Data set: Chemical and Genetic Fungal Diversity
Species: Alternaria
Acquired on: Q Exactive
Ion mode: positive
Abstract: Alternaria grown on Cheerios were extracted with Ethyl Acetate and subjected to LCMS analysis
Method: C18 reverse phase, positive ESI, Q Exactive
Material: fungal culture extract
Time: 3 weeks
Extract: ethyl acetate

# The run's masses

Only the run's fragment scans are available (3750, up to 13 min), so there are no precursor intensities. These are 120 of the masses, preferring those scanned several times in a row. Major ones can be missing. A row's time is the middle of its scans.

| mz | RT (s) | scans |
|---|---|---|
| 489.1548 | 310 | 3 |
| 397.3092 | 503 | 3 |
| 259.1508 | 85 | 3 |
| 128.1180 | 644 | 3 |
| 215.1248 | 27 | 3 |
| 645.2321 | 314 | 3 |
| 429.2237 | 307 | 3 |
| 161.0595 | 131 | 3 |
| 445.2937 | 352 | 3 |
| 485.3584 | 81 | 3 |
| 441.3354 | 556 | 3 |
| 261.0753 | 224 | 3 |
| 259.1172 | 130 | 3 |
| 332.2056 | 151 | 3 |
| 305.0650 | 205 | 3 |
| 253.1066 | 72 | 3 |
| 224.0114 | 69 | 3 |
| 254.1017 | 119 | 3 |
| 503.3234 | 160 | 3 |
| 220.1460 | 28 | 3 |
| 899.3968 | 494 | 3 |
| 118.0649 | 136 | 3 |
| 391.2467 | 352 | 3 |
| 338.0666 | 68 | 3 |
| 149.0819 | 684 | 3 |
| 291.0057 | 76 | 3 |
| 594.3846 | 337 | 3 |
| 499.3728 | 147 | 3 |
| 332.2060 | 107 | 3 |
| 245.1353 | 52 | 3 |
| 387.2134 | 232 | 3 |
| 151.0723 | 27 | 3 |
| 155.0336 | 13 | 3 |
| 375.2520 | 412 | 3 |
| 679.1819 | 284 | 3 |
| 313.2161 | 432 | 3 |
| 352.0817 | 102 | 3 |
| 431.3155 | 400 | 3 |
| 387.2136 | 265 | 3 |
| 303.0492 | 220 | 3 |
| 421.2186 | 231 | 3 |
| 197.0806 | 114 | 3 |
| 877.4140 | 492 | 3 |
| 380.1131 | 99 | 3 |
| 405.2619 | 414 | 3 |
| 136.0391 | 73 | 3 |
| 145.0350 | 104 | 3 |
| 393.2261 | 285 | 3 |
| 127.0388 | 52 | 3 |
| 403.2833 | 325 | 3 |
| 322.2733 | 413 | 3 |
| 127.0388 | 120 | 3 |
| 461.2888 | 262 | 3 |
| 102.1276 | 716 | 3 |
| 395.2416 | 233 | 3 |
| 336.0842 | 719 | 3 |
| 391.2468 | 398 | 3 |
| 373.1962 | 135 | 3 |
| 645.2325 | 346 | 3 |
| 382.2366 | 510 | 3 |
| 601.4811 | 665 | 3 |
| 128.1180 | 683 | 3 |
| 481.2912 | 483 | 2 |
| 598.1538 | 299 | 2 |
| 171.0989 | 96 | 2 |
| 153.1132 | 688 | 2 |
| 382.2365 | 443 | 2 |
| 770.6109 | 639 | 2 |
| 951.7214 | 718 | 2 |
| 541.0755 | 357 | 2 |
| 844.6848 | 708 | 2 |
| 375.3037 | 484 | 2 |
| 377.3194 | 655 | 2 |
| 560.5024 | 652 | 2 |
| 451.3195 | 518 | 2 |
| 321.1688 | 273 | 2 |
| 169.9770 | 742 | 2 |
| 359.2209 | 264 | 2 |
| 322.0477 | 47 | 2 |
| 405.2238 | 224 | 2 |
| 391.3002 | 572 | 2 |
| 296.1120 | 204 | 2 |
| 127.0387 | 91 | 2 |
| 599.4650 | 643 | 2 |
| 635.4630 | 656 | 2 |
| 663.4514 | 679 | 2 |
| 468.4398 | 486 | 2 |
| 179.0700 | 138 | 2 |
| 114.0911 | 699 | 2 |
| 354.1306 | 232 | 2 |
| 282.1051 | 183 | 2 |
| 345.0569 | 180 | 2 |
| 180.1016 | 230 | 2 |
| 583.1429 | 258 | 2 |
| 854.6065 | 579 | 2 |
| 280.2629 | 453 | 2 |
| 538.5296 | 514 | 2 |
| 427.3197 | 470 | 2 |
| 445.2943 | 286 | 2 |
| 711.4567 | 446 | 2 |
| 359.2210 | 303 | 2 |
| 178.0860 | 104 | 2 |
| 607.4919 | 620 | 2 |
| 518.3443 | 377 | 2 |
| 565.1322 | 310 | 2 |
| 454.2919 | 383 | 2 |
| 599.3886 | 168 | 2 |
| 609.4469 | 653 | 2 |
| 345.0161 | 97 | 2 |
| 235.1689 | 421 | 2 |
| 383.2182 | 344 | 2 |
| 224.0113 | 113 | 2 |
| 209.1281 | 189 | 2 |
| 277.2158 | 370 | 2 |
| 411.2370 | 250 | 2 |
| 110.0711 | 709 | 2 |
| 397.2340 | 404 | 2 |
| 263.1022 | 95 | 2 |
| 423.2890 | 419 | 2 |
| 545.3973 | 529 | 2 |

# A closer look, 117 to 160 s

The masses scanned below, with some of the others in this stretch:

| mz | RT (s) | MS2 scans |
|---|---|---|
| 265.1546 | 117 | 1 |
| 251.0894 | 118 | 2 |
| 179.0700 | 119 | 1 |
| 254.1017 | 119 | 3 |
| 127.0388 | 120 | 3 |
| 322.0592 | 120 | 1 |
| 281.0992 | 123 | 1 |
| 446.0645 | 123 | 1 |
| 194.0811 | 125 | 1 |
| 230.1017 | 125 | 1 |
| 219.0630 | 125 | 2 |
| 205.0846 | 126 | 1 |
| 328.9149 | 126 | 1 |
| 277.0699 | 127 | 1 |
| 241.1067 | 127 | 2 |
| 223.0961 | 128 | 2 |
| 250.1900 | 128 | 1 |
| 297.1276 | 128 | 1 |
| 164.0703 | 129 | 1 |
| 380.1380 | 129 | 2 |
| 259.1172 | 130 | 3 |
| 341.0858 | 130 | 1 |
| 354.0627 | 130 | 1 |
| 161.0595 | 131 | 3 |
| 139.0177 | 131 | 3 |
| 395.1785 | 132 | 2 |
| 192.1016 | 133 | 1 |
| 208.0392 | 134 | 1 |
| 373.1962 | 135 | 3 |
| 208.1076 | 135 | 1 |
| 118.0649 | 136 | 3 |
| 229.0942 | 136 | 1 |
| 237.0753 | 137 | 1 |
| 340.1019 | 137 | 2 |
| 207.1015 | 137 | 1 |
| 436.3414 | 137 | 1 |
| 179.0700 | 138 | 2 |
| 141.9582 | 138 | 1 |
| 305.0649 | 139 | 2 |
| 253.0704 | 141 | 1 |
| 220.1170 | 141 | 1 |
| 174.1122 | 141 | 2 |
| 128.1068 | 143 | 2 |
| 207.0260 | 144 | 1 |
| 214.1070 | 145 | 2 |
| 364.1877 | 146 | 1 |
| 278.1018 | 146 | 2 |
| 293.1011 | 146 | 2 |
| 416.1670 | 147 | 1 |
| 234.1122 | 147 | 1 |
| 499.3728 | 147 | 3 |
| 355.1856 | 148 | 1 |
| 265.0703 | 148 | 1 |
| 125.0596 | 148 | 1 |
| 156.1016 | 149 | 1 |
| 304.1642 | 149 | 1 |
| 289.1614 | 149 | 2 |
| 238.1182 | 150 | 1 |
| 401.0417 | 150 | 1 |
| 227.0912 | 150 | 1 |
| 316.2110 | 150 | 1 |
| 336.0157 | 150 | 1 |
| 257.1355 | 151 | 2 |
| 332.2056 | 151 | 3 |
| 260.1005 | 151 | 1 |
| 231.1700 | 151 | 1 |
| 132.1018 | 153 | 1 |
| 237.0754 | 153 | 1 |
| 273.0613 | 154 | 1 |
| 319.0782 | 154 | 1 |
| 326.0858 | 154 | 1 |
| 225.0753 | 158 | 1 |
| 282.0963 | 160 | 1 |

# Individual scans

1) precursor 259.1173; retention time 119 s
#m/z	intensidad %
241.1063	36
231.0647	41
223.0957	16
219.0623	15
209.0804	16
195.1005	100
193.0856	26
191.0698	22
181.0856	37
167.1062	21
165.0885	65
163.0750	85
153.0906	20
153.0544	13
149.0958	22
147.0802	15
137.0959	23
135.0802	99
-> Ion C12H19O6+, likely [M+H]+ of C12H18O6; structure open.
Annotated peaks:
241.1063 = C12H17O5+ loss of H2O
223.0957 = C12H15O4+ loss of 2 H2O
209.0804 = C11H13O4+
195.1005 = C11H15O3+ loss of CH2O2 + H2O
193.0856 = C11H13O3+
191.0698 = C11H11O3+
181.0856 = C10H13O3+ loss of C2H6O3
167.1062 = C10H15O2+ loss of C2H4O4
163.0750 = C10H11O2+
153.0906 = C9H13O2+
153.0544 = C8H9O3+
149.0958 = C10H13O+
147.0802 = C10H11O+
137.0959 = C9H13O+
135.0802 = C9H11O+

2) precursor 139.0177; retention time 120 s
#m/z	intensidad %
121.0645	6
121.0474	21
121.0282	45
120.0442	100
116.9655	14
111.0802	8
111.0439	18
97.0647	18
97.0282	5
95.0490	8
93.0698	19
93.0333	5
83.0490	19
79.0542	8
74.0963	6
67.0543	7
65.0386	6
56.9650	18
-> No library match. Formula: undetermined. By mass alone: 65.0386 C5H5+.

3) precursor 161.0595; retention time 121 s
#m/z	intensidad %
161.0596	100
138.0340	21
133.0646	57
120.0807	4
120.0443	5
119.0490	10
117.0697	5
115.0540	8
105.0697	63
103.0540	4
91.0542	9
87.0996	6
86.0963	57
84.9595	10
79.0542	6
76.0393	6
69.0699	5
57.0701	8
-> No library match. Formula: undetermined. Mass differences fit CO to 133.0646, C2H2O to 119.0490, CH2O2 to 115.0540. By mass alone: 117.0697 C9H9+, 115.0540 C9H7+, 105.0697 C8H9+, 103.0540 C8H7+, 91.0542 C7H7+, 86.0963 C5H12N+, 79.0542 C6H7+, 57.0701 C4H9+.

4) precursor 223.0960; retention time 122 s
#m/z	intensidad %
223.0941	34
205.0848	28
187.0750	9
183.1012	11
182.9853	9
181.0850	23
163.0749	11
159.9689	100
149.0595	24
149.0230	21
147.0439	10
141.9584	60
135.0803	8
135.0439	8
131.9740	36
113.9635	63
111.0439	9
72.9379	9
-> Ion formula C12H15O4+; adduct and structure open. A better scan would help confirm this. Some main peaks are unassigned, so the spectrum may be mixed.

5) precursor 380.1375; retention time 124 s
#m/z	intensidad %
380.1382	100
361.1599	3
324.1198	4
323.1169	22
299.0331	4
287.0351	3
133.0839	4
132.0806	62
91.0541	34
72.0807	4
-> [M+H]+ of C24H17N3O2, probably Benzomalvin B, CN1C(=O)c2ccccc2-n2c(nc3ccccc3c2=O)C1=Cc1ccccc1. Class: Pyrimidodiazepines.
Annotated peaks:
380.1382 = C24H18N3O2+ (precursor)
323.1169 = C22H15N2O+ loss of C2H3NO
132.0806 = C9H10N+
91.0541 = C7H7+ benzyl/tropylium
Possible structures for C24H17N3O2 [M+H]+ (probability):
Benzomalvin B, CN1C(=O)c2ccccc2-n2c(nc3ccccc3c2=O)C1=Cc1ccccc1 71%
none of these 29%

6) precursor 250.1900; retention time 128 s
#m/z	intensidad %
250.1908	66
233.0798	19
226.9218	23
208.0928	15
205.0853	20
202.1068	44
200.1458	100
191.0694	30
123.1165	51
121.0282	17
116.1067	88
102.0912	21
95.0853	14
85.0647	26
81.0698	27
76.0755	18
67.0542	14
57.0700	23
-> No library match. Formula: undetermined. By mass alone: 123.1165 C9H15+, 116.1067 C6H14NO+, 102.0912 C5H12NO+, 95.0853 C7H11+, 85.0647 C5H9O+, 81.0698 C6H9+, 76.0755 C3H10NO+, 67.0542 C5H7+, 57.0700 C4H9+.

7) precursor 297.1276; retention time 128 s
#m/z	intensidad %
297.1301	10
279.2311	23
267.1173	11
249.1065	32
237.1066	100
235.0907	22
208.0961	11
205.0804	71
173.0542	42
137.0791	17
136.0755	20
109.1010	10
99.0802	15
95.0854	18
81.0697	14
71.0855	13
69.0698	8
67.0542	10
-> Ion formula probably C9H18N6NaO4+.
Annotated peaks:
297.1301 = C9H18N6NaO4+ (precursor)
267.1173 = C8H16N6NaO3+ loss of CH2O
249.1065 = C8H14N6NaO2+ loss of CH4O2
237.1066 = C7H14N6NaO2+ loss of C2H4O2
235.0907 = C7H12N6NaO2+ loss of C2H6O2
205.0804 = C6H10N6NaO+ loss of C3H8O3
137.0791 = C4H10N4Na+
71.0855 = C5H11+
69.0698 = C5H9+
67.0542 = C5H7+
Possible structures for C9H18N6O4 [M+Na]+ (probability):
COCNc1nc(NCOC)nc(N(CO)CO)n1 8%
COCN(COC)c1nc(N)nc(N(CO)CO)n1 7%
COCN(CO)c1nc(N)nc(N(CO)COC)n1 (in silico) 7%
none of these 78%

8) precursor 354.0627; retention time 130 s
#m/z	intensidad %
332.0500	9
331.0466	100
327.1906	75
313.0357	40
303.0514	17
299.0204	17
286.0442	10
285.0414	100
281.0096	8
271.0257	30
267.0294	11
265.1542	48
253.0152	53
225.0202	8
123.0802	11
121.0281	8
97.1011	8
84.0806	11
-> Reads as iron adduct ion (FeC14H20NO6+).

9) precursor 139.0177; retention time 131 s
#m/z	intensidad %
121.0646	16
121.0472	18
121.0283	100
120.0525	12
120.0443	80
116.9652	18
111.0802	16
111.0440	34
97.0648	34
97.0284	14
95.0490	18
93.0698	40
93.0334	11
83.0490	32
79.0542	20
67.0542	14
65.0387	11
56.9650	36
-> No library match. Formula: undetermined. By mass alone: 65.0387 C5H5+.

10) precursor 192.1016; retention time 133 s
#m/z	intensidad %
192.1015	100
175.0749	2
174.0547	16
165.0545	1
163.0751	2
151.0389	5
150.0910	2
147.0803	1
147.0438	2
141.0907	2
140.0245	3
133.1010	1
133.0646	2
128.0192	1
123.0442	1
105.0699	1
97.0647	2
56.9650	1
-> Ion formula probably C11H14NO2+. A better scan would help confirm this.

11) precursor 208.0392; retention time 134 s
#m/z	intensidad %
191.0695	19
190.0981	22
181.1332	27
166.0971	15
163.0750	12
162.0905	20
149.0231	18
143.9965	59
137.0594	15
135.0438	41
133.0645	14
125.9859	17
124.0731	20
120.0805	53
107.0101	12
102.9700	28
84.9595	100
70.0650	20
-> Reads as inorganic or metal-containing ion. A better scan would help confirm this.

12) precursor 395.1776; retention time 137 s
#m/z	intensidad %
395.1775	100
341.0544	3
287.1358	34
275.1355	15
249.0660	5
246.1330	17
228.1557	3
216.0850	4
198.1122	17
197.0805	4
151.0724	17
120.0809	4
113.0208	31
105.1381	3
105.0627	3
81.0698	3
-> Ion formula C17H28N2NaO7+; adduct and structure open. This ion alone may not settle the call.
Annotated peaks:
395.1775 = C17H28N2NaO7+ (precursor)
287.1358 = C14H20N2NaO3+
275.1355 = C13H20N2NaO3+
246.1330 = C11H20NO5+
228.1557 = C10H23NNaO3+
198.1122 = C10H16NO3+
197.0805 = C10H13O4+
151.0724 = C7H12NaO2+
120.0809 = C8H10N+
113.0208 = C3H6NaO3+
81.0698 = C6H9+

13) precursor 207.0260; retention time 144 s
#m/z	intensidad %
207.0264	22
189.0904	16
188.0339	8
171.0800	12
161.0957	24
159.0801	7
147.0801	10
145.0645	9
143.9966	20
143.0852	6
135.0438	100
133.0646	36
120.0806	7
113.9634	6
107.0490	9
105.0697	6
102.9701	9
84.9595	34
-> Ion formula probably C8H8NaO5+. This ion alone may not settle the call. Some main peaks are unassigned, so the spectrum may be mixed.

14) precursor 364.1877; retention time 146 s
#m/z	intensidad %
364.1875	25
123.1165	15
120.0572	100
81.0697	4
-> Ion C17H31ClNO5+, likely [M+H]+ of C17H30ClNO5; structure open.
Annotated peaks:
364.1875 = C17H31ClNO5+ (precursor)
123.1165 = C9H15+
120.0572 = C5H11ClN+
81.0697 = C6H9+
Possible structures for C17H30ClNO5 [M+H]+ (probability):
CC1(C)CC(OC(=O)CCC(=O)OCCO)CC(C)(C)N1CCCl (in silico) 18%
none of these 82%

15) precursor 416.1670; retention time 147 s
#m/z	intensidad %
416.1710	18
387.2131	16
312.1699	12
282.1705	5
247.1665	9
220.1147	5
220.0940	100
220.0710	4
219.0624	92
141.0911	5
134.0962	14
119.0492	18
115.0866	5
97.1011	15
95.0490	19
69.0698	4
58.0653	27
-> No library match. Formula: undetermined. By mass alone: 134.0962 C9H12N+, 97.1011 C7H13+, 95.0490 C6H7O+, 58.0653 C3H8N+.

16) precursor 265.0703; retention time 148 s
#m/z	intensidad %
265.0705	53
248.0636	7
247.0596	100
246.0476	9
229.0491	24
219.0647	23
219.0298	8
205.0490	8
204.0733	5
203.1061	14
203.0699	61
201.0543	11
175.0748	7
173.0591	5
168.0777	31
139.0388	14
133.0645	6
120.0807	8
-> Ion C13H13O6+, likely [M+H]+ of C13H12O6; structure open.
Annotated peaks:
265.0705 = C13H13O6+ (precursor)
247.0596 = C13H11O5+ loss of H2O
229.0491 = C13H9O4+ loss of 2 H2O
219.0647 = C12H11O4+ loss of CH2O2
205.0490 = C11H9O4+ loss of C2H4O2
203.0699 = C12H11O3+ loss of CH2O3
201.0543 = C12H9O3+ loss of CH2O2 + H2O
175.0748 = C11H11O2+ loss of C2H2O4
173.0591 = C11H9O2+ loss of C2H4O4
139.0388 = C7H7O3+
133.0645 = C9H9O+

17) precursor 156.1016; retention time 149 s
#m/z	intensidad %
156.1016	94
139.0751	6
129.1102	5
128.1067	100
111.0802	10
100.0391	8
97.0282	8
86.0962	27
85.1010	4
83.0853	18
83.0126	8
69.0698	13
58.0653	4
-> Ion formula C8H14NO2+; adduct and structure open.
Annotated peaks:
156.1016 = C8H14NO2+ (precursor)
139.0751 = C8H11O2+ loss of NH3
128.1067 = C7H14NO+ loss of CO
111.0802 = C7H11O+ loss of CH3NO
100.0391 = C4H6NO2+ loss of C4H8
97.0282 = C5H5O2+ loss of C3H9N
86.0962 = C5H12N+ loss of C3H2O2
85.1010 = C6H13+ loss of C2HNO2
83.0853 = C6H11+ loss of C2H3NO2
83.0126 = C4H3O2+ loss of C4H11N
69.0698 = C5H9+ loss of C3H5NO2
58.0653 = C3H8N+ loss of C5H6O2

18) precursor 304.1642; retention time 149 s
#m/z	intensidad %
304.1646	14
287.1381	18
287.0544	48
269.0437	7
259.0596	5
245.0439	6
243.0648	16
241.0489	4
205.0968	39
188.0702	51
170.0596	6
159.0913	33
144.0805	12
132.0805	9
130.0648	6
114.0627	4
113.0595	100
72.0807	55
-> Likely Val-trp, CC(C)C(N)C(=O)NC(Cc1c[nH]c2ccccc12)C(=O)O or a close isomer (C16H21N3O3, [M+H]+). Class: Carboxylic acids and derivatives.
Annotated peaks:
304.1646 = C16H22N3O3+ (precursor)
287.1381 = C16H19N2O3+ loss of NH3
205.0968 = C11H13N2O2+ loss of C5H9NO
188.0702 = C11H10NO2+
170.0596 = C11H8NO+
159.0913 = C10H11N2+
144.0805 = C10H10N+
132.0805 = C9H10N+
130.0648 = C9H8N+
113.0595 = C6H9O2+
72.0807 = C4H10N+

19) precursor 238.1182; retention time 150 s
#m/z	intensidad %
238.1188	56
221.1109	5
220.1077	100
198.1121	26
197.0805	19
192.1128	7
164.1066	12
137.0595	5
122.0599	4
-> Ion formula probably C11H16N3O3+.
Annotated peaks:
238.1188 = C11H16N3O3+ (precursor)
220.1077 = C11H14N3O2+ loss of H2O
198.1121 = C10H16NO3+ loss of CN2
192.1128 = C10H14N3O+ loss of CH2O2
164.1066 = C10H14NO+ loss of CH2N2O2
137.0595 = C8H9O2+
122.0599 = C7H8NO+

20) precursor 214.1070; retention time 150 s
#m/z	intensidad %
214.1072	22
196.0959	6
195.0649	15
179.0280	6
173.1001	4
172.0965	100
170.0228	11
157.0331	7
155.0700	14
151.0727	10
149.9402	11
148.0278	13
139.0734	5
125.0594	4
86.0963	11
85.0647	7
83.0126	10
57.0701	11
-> Ion formula C10H16NO4+; adduct and structure open. A better scan would help confirm this.
Annotated peaks:
214.1072 = C10H16NO4+ (precursor)
196.0959 = C10H14NO3+ loss of H2O
172.0965 = C8H14NO3+ loss of C2H2O
155.0700 = C8H11O3+ loss of C2H5NO
125.0594 = C7H9O2+ loss of C3H7NO2
86.0963 = C5H12N+
85.0647 = C5H9O+
83.0126 = C4H3O2+
57.0701 = C4H9+

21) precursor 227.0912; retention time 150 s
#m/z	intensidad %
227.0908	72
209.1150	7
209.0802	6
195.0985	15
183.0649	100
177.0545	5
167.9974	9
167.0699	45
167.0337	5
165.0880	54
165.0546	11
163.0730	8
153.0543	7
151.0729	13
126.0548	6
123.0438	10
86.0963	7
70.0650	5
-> Ion formula probably C11H15O5+.
Annotated peaks:
227.0908 = C11H15O5+ (precursor)
209.0802 = C11H13O4+ loss of H2O
183.0649 = C9H11O4+ loss of C2H4O
177.0545 = C10H9O3+
167.0699 = C9H11O3+ loss of C2H4O2
167.0337 = C8H7O4+ loss of C3H8O
165.0546 = C9H9O3+ loss of C2H6O2
153.0543 = C8H9O3+ loss of C3H6O2
123.0438 = C7H7O2+
Possible structures for C11H14O5 [M+H]+ (probability):
Sarracenin, COC(=O)C1=COC2OC3CC1C2C(C)O3 7%
COc1cc(=O)oc2c1C(OC)OC(C)C2 (in silico) 5%
Isochlamydosporol, COc1cc(=O)oc2c1C(O)OC(C)C2C 4%
none of these 84%

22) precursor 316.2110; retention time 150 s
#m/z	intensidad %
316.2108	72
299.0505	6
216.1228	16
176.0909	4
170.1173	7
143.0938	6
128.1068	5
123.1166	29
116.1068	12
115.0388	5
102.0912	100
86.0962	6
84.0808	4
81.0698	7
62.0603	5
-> [M+H]+ of C16H29NO5; a weak lead is COC(=O)CCC(=O)OCCN1C(C)(C)CC(O)CC1(C)C or something close to it.
Annotated peaks:
316.2108 = C16H30NO5+ (precursor)
216.1228 = C10H18NO4+
176.0909 = C7H14NO4+
170.1173 = C9H16NO2+
128.1068 = C7H14NO+
123.1166 = C9H15+
116.1068 = C6H14NO+
115.0388 = C5H7O3+
102.0912 = C5H12NO+
86.0962 = C5H12N+
84.0808 = C5H10N+
81.0698 = C6H9+
62.0603 = C2H8NO+
Possible structures for C16H29NO5 [M+H]+ (probability):
COC(=O)CCC(=O)OCCN1C(C)(C)CC(O)CC1(C)C 20%
C=C(CC(=O)OC)OOCCN1C(C)(C)CC(O)CC1(C)C 6%
COC(=O)CCC(=O)OCCN1C(C)(C)CCC(O)C1(C)C 5%
COC(=O)CCC(=O)OC1CC(C)(C)N(CCO)C(C)(C)C1 (in silico) 3%
none of these 66%

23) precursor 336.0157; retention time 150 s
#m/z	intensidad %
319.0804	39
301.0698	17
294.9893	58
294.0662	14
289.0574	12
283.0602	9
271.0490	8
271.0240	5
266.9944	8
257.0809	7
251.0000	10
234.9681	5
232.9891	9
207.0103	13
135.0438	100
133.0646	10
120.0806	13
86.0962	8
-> Reads as calcium adduct ion (CaC10H15NO7Cl+).

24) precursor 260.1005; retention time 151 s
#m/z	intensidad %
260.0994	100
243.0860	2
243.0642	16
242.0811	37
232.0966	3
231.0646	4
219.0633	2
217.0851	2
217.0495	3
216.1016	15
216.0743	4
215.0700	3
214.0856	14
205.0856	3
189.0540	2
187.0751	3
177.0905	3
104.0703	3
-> Ion formula probably C11H15N3NaO3+. This ion alone may not settle the call.

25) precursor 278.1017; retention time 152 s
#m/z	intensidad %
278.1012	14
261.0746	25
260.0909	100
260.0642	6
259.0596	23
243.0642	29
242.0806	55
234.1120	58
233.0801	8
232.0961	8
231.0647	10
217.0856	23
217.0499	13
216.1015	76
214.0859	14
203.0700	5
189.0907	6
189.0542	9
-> Ion formula C14H16NO5+; adduct and structure open.
Annotated peaks:
278.1012 = C14H16NO5+ (precursor)
261.0746 = C14H13O5+ loss of NH3
260.0909 = C14H14NO4+ loss of H2O
243.0642 = C14H11O4+ loss of H2O + NH3
242.0806 = C14H12NO3+ loss of 2 H2O
234.1120 = C13H16NO3+ loss of CO2
233.0801 = C13H13O4+ loss of CH3NO
232.0961 = C13H14NO3+ loss of CH2O2
231.0647 = C13H11O4+ loss of CH5NO
217.0856 = C13H13O3+ loss of CH3NO2
217.0499 = C12H9O4+ loss of C2H7NO
216.1015 = C13H14NO2+ loss of CH2O3
214.0859 = C13H12NO2+ loss of CH2O2 + H2O
203.0700 = C12H11O3+ loss of C2H5NO2
189.0907 = C12H13O2+ loss of C2H3NO3
189.0542 = C11H9O3+ loss of C3H7NO2

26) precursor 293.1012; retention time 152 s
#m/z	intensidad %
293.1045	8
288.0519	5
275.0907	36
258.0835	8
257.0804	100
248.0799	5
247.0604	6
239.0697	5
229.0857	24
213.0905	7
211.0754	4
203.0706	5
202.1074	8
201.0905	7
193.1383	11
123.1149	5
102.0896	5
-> C15H16O6, [M+H]+: Altenuene or an isomer (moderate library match). O1C(=O)c2c(O)cc(OC)cc2C2=CC(O)C(O)CC12C.
Annotated peaks:
293.1045 = C15H17O6+ (precursor)
275.0907 = C15H15O5+ loss of H2O
257.0804 = C15H13O4+ loss of 2 H2O
239.0697 = C15H11O3+ loss of 3 H2O
229.0857 = C14H13O3+ loss of CH2O2 + H2O
213.0905 = C14H13O2+ loss of CH4O4
211.0754 = C14H11O2+
201.0905 = C13H13O2+ loss of C2H4O4

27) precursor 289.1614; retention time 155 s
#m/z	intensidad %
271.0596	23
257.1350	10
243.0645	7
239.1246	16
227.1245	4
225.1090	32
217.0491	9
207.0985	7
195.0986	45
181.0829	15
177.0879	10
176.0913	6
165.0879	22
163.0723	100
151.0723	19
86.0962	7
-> Ion C10H21N6O4+, likely [M+H]+ of C10H20N6O4; structure open.

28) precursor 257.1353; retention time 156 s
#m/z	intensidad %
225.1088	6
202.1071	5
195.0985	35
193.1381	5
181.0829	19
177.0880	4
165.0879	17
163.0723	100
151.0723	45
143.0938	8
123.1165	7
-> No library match. Candidate ion formulas, none certain: C11H22NaO5+, score 0.11.

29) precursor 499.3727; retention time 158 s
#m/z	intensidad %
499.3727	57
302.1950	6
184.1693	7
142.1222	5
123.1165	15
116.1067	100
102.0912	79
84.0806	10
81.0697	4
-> Ion C27H51N2O6+, likely [M+H]+ of C27H50N2O6; structure open.
Annotated peaks:
499.3727 = C27H51N2O6+ (precursor)
302.1950 = C15H28NO5+
184.1693 = C11H22NO+
142.1222 = C8H16NO+
123.1165 = C9H15+
116.1067 = C6H14NO+
102.0912 = C5H12NO+
84.0806 = C5H10N+
81.0697 = C6H9+

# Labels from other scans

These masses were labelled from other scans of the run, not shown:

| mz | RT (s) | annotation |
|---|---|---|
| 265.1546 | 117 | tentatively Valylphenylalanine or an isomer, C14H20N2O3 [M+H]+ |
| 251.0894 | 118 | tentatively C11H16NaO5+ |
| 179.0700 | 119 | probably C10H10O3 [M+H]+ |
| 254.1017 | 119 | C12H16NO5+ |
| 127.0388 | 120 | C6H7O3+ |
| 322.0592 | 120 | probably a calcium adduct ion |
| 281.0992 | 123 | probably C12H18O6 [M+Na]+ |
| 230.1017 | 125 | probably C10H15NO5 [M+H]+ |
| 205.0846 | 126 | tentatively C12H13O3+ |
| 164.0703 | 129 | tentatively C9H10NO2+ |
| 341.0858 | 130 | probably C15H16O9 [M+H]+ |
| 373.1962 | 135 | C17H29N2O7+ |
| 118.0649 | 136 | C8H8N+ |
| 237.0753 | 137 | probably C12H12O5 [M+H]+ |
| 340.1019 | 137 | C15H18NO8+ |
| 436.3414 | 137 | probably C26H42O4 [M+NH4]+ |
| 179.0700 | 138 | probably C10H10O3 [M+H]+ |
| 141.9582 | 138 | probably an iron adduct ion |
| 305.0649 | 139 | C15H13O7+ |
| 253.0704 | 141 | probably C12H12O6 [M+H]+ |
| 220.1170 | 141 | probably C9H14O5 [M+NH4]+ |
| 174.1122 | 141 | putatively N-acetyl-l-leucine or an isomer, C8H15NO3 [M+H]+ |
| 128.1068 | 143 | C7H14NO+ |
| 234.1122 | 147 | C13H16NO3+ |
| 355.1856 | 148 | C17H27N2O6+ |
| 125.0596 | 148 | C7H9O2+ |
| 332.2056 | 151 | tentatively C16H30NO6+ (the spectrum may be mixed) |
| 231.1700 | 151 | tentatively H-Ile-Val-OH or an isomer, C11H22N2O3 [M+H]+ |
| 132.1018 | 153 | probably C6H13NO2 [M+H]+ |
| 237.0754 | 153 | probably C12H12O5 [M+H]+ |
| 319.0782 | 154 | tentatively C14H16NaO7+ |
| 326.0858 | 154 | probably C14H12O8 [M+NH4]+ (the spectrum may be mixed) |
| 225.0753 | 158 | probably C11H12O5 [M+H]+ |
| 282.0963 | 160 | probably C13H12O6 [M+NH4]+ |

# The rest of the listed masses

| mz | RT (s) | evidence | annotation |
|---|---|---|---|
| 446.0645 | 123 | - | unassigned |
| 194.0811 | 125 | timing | probably [M+H-2H2O]+ of the molecule that gives 230.1017 (C10H15NO5) |
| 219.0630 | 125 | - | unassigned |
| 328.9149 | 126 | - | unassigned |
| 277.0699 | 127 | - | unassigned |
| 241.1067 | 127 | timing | probably [M+H-H2O]+ of the molecule that gives 259.1172 (C12H18O6) |
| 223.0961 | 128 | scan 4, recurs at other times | probably C12H15O4+ (the spectrum may be mixed) (perhaps background, or a peak's tail) |
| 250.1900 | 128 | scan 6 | unassigned |
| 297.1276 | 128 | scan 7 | tentatively C9H18N6NaO4+ |
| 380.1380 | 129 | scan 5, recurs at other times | likely Benzomalvin B, C24H17N3O2 [M+H]+ (perhaps background, or a peak's tail) |
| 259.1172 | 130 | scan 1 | probably C12H18O6 [M+H]+ |
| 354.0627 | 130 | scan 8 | probably an iron adduct ion |
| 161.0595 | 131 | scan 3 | unassigned |
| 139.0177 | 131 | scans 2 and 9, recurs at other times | unassigned (perhaps background, or a peak's tail) |
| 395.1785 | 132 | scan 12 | probably C17H28N2NaO7+ |
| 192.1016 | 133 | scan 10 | tentatively C11H14NO2+ |
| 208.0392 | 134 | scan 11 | probably an inorganic or metal-containing ion |
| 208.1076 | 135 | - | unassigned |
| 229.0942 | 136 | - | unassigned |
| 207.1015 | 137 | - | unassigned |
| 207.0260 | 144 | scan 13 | tentatively C8H8NaO5+ (the spectrum may be mixed) |
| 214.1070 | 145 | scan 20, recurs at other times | probably C10H16NO4+ (perhaps background, or a peak's tail) |
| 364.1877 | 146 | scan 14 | probably C17H30ClNO5 [M+H]+ |
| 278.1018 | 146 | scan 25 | C14H16NO5+ |
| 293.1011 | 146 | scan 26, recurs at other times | tentatively Altenuene or an isomer, C15H16O6 [M+H]+ (perhaps background, or a peak's tail) |
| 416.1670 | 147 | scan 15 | unassigned |
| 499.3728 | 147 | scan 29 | probably C27H50N2O6 [M+H]+ |
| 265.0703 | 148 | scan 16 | probably C13H12O6 [M+H]+ |
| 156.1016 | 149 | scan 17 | C8H14NO2+ |
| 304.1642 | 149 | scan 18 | likely Val-trp or an isomer, C16H21N3O3 [M+H]+ |
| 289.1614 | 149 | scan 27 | probably C10H20N6O4 [M+H]+ |
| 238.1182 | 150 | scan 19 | tentatively C11H16N3O3+ |
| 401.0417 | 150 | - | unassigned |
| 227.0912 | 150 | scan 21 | tentatively C11H15O5+ |
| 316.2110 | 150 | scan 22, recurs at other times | tentatively COC(=O)CCC(=O)OCCN1C(C)(C)CC(O)CC1(C)C or an isomer, C16H29NO5 [M+H]+, usually a lab contaminant (perhaps background, or a peak's tail) |
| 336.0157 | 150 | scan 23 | probably a calcium adduct ion |
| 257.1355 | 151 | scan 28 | unassigned |
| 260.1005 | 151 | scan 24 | tentatively C11H15N3NaO3+ |
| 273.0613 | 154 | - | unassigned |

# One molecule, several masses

- At 125 s, 2 masses probably come from one molecule, C10H15NO5: 230.1017 [M+H]+ and 194.0811 [M+H-2H2O]+.
- At 130 s, 2 masses probably come from one molecule, C12H18O6: 259.1172 [M+H]+ and 241.1067 [M+H-H2O]+.